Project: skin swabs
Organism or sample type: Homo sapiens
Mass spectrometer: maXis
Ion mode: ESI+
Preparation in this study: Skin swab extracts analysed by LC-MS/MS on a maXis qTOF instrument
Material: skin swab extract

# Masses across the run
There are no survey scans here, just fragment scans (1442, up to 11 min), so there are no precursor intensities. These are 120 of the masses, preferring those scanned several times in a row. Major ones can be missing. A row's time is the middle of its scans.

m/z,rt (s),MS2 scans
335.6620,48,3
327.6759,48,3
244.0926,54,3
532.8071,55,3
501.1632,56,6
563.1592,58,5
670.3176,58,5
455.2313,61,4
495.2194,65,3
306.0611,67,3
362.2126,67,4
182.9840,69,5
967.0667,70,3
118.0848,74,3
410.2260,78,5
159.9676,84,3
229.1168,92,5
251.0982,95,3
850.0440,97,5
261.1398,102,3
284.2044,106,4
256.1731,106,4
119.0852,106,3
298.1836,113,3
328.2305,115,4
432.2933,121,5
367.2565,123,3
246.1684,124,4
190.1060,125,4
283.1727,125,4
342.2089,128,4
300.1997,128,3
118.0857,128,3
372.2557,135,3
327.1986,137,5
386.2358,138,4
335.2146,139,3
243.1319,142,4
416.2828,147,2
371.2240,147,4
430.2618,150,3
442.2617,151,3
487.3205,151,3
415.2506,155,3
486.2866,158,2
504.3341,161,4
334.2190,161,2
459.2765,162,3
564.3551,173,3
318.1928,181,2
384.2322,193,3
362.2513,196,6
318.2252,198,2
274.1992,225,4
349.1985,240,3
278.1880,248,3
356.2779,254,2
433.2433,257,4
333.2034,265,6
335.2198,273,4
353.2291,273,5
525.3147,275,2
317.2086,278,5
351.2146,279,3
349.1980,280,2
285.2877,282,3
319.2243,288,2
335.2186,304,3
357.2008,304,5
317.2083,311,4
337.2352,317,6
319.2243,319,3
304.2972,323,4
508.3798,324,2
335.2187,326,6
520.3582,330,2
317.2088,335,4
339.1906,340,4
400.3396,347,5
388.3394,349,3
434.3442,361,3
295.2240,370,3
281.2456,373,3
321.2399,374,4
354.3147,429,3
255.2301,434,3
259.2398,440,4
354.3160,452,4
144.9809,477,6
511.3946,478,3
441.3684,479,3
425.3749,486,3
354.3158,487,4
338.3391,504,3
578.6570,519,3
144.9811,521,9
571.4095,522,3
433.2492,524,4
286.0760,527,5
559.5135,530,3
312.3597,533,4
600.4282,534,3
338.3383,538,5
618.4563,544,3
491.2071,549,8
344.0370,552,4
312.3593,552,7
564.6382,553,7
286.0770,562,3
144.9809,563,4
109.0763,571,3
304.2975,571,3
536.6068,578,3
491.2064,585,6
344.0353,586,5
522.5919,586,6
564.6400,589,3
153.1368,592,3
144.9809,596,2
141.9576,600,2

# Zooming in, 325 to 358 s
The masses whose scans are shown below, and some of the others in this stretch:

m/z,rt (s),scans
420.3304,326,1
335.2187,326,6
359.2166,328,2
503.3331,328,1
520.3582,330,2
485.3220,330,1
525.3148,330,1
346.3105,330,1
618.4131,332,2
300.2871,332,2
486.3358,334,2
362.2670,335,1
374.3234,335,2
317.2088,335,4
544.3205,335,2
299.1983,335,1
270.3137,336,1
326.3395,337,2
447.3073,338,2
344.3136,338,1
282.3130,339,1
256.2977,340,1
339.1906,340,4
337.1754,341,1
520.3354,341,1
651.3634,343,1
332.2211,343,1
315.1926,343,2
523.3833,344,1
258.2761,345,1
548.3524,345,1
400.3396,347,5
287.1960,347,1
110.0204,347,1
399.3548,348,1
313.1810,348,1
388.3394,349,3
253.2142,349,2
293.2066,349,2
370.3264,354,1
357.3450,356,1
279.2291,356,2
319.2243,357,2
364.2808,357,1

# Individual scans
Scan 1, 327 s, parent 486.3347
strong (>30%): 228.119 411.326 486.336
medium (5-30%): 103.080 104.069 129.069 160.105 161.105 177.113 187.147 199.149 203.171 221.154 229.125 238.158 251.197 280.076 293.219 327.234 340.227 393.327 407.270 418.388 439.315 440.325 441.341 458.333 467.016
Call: Precursor loses CH2O2 to 440.325. Low-mass fragments fit 104.069 C4H10NO2+.

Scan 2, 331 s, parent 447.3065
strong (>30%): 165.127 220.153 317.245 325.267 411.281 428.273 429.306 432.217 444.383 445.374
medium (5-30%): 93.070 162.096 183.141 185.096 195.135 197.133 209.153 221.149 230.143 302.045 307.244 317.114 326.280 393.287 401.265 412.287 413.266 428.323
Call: Ion formula probably C27H43O5+. This scan alone may not settle the call. Some main peaks are unassigned, so the spectrum may be mixed.

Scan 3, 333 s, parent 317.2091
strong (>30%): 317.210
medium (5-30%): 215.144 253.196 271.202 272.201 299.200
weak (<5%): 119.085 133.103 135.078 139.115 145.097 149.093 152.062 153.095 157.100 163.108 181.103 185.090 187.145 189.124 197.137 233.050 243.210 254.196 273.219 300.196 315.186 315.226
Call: Likely formula C20H28O3 ([M+H]+, ion C20H29O3+).

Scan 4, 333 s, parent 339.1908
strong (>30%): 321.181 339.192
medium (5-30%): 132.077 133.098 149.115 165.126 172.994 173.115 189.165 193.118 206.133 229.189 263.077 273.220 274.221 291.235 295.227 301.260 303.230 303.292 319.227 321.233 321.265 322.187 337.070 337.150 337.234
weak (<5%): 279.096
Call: Likely formula C20H28O3 ([M+Na]+, ion C20H28NaO3+). This scan alone may not settle the call. (p = 0.82).
Peak assignments: 149.115: C7H17O3+; 173.115: C9H17O3+; 189.165: C14H21+; 193.118: C10H18NaO2+; 321.181: C20H26NaO2+ (H2O lost); 339.192: C20H28NaO3+ (precursor)
Structure candidates for C20H28O3 [M+Na]+, most likely first: CC(C)(O)c1ccc2c(c1)CCC1C(C)(C(=O)O)CCCC21C: 0.16; CC(C)c1ccc2c(c1)C(O)CC1C(C)(C(=O)O)CCCC21C: 0.08; none of these: 0.76

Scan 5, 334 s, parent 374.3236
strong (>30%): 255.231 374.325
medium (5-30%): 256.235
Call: Likely bis(2-hydroxyethyl)-methyl-(2-tetradecanoyloxyethyl)azanium, CCCCCCCCCCCCCC(=O)OCC[N+](C)(CCO)CCO or a close isomer (C21H44NO4, [M]+). (p = 0.73).
Peak assignments: 255.231: C16H31O2+; 374.325: C21H44NO4+ (precursor)

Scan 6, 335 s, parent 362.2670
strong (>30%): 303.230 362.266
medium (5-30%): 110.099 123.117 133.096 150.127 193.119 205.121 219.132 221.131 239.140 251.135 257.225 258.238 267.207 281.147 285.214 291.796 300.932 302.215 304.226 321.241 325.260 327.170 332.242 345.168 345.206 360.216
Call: Ion formula probably C22H36NO3+. This scan alone may not settle the call.

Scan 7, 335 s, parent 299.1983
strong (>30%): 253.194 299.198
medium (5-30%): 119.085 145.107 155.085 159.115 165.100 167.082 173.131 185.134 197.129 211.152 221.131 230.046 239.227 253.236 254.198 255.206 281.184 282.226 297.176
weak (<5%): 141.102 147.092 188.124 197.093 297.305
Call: Likely formula C20H26O2 ([M+H]+, ion C20H27O2+). (p = 0.79).
Peak assignments: 119.085: C9H11+; 155.085: C12H11+; 159.115: C12H15+; 173.131: C13H17+; 185.134: C14H17+; 221.131: C17H17+; 253.194: C19H25+ (CH2O2 lost); 299.198: C20H27O2+ (precursor)

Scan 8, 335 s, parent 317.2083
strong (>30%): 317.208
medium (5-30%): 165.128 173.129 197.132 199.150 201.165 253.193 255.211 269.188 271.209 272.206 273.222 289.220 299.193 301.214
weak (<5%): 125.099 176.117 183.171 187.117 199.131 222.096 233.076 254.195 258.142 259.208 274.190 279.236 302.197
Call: Composition C20H29O3+; not identified further. This scan alone may not settle the call.

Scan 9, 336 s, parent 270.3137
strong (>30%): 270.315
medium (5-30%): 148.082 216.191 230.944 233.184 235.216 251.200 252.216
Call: Ion formula probably C18H40N+. This scan alone may not settle the call.

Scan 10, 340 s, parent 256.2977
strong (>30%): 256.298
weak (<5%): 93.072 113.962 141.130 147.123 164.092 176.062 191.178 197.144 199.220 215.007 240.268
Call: Ion formula probably C17H38N+. This scan alone may not settle the call.

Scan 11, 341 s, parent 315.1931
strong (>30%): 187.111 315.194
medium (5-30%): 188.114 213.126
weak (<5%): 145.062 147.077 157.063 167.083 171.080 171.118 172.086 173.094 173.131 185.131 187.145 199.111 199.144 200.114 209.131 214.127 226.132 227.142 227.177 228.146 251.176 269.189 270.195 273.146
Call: Putatively 1,4a-dimethyl-9-oxo-7-propan-2-yl-3,4,10,10a-tetrahydro-2H-phenanthrene-1-carboxylic acid (C20H26O3, [M+H]+): C12(C)CCCC(C)(C(=O)O)C1CC(=O)c1cc(C(C)C)ccc12. (Lipids and lipid-like molecules / Prenol lipids).
Peak assignments: 157.063: C11H9O+; 171.080: C12H11O+; 173.094: C12H13O+; 173.131: C13H17+; 187.111: C13H15O+; 199.111: C14H15O+; 209.131: C16H17+; 213.126: C15H17O+; 227.142: C16H19O+ (C4H8O2 lost); 227.177: C17H23+ (C3H4O3 lost); 269.189: C19H25O+ (CH2O2 lost); 273.146: C17H21O3+ (C3H6 lost); 315.194: C20H27O3+ (precursor)

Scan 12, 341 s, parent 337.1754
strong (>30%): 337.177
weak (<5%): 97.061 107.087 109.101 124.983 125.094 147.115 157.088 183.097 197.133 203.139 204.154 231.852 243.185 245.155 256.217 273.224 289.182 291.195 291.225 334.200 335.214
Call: Appears at about the same time as scan 11, and the two masses fit one molecule, C20H26O3, as [M+H]+ there and [M+Na]+ here. The ion is then C20H26NaO3+.

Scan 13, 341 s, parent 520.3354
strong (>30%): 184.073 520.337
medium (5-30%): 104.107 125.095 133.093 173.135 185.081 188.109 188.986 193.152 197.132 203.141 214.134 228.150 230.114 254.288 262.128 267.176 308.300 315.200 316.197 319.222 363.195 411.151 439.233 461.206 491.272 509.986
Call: Likely formula C26H50NO7P ([M+H]+, ion C26H51NO7P+). (p = 0.83). Class: Glycerophospholipids. This scan alone may not settle the call.
Peak assignments: 104.107: C5H14NO+; 125.095: C8H13O+; 184.073: C5H15NO4P+; 185.081: C9H13O4+; 197.132: C15H17+; 203.141: C14H19O+; 230.114: C7H21NO5P+; 267.176: C19H23O+; 363.195: C17H32O6P+; 520.337: C26H51NO7P+ (precursor)

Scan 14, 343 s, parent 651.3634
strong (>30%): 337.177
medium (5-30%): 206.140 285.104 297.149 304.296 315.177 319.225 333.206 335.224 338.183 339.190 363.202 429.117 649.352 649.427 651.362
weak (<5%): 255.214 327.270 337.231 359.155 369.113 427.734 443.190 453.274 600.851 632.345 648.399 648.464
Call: Elutes with scan 11, and together they fit one molecule, C20H26O3, as [M+H]+ there and [2M+Na]+ here. The ion is then C40H52NaO6+.
Peak assignments: 327.270: C23H35O+; 335.224: C20H31O4+; 337.231: C18H34NaO4+; 339.190: C20H28NaO3+; 651.362: C40H52NaO6+ (precursor)

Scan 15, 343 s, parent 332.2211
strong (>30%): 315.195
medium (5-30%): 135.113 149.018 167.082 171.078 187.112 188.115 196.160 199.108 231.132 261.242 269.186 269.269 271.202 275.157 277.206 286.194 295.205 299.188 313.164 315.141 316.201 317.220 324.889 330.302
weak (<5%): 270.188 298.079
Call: Comes out with scan 11, and together they fit one molecule, C20H26O3, as [M+H]+ there and [M+NH4]+ here. The ion is then C20H30NO3+.

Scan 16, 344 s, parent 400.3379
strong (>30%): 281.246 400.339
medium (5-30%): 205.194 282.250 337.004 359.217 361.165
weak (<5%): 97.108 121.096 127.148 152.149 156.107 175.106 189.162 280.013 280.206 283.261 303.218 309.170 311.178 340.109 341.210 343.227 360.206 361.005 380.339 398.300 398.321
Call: Composition C23H46NO4+; not identified further. This scan alone may not settle the call. (p = 0.93).
Peak assignments: 205.194: C15H25+; 281.246: C18H33O2+; 400.339: C23H46NO4+ (precursor)

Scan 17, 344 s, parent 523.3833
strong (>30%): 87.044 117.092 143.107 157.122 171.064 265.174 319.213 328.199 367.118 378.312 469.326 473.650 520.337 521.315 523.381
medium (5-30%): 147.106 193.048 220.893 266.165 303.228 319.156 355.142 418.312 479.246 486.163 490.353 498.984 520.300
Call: Low-mass fragments fit 117.092 C6H13O2+, 87.044 C4H7O2+.

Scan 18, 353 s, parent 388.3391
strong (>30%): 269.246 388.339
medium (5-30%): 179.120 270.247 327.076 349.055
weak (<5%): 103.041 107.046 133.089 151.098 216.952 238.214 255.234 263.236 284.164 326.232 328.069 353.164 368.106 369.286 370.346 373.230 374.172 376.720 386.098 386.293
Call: Ion formula probably C22H46NO4+. This scan alone may not settle the call. (p = 0.72).
Peak assignments: 269.246: C17H33O2+; 388.339: C22H46NO4+ (precursor)

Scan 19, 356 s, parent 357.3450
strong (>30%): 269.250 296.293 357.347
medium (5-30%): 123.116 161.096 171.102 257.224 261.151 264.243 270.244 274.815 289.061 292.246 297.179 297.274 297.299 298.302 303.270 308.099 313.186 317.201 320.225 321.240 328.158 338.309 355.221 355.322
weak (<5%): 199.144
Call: Tentative formulas, best first: C21H45N2O2+, score 0.12.

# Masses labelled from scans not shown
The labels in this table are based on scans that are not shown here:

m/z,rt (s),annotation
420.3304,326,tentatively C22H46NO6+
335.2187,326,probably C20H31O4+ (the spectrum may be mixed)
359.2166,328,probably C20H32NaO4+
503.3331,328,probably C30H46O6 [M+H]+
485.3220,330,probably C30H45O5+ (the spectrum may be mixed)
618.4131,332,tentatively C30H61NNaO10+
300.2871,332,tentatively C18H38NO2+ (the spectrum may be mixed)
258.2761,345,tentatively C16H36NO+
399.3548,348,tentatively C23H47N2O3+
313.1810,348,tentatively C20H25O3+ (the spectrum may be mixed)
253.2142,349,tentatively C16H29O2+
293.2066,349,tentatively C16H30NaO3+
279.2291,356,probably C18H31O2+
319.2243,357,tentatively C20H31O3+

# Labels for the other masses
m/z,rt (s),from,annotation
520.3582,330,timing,probably [M+NH4]+ of the molecule that gives 503.3331 (C30H46O6)
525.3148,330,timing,probably [M+Na]+ of the molecule that gives 503.3331 (C30H46O6)
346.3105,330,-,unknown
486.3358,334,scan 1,unknown
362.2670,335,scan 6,tentatively C22H36NO3+
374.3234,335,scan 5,"likely bis(2-hydroxyethyl)-methyl-(2-tetradecanoyloxyethyl)azanium or an isomer, C21H44NO4 [M]+, usually a lab contaminant"
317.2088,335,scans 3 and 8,probably C20H28O3 [M+H]+
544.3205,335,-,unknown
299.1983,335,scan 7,probably C20H26O2 [M+H]+
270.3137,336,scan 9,tentatively C18H40N+
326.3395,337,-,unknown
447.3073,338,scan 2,tentatively C27H43O5+ (the spectrum may be mixed)
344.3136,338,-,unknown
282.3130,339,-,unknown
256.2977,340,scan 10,tentatively C17H38N+
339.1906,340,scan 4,probably C20H28O3 [M+Na]+
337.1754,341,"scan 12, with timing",probably [M+Na]+ of the molecule that gives 315.1926 (C20H26O3)
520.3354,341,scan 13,probably C26H50NO7P [M+H]+
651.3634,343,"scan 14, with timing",probably [2M+Na]+ of the molecule that gives 315.1926 (C20H26O3)
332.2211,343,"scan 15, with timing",probably [M+NH4]+ of the molecule that gives 315.1926 (C20H26O3)
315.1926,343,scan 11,"putatively 1,4a-dimethyl-9-oxo-7-propan-2-yl-3,4,10,10a-tetrahydro-2H-phenanthrene-1-carboxylic acid, C20H26O3 [M+H]+"
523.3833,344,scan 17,unknown
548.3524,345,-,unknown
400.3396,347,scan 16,probably C23H46NO4+
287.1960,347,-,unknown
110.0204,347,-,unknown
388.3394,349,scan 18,tentatively C22H46NO4+
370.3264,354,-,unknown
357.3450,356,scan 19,unknown
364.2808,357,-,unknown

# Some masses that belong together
- At 328 s, 3 masses probably come from one molecule, C30H46O6: 503.3331 [M+H]+, 525.3148 [M+Na]+ and 520.3582 [M+NH4]+.
- At 343 s, 4 masses probably come from one molecule, putatively 1,4a-dimethyl-9-oxo-7-propan-2-yl-3,4,10,10a-tetrahydro-2H-phenanthrene-1-carboxylic acid (C20H26O3): 315.1926 [M+H]+, 337.1754 [M+Na]+, 332.2211 [M+NH4]+ and 651.3634 [2M+Na]+.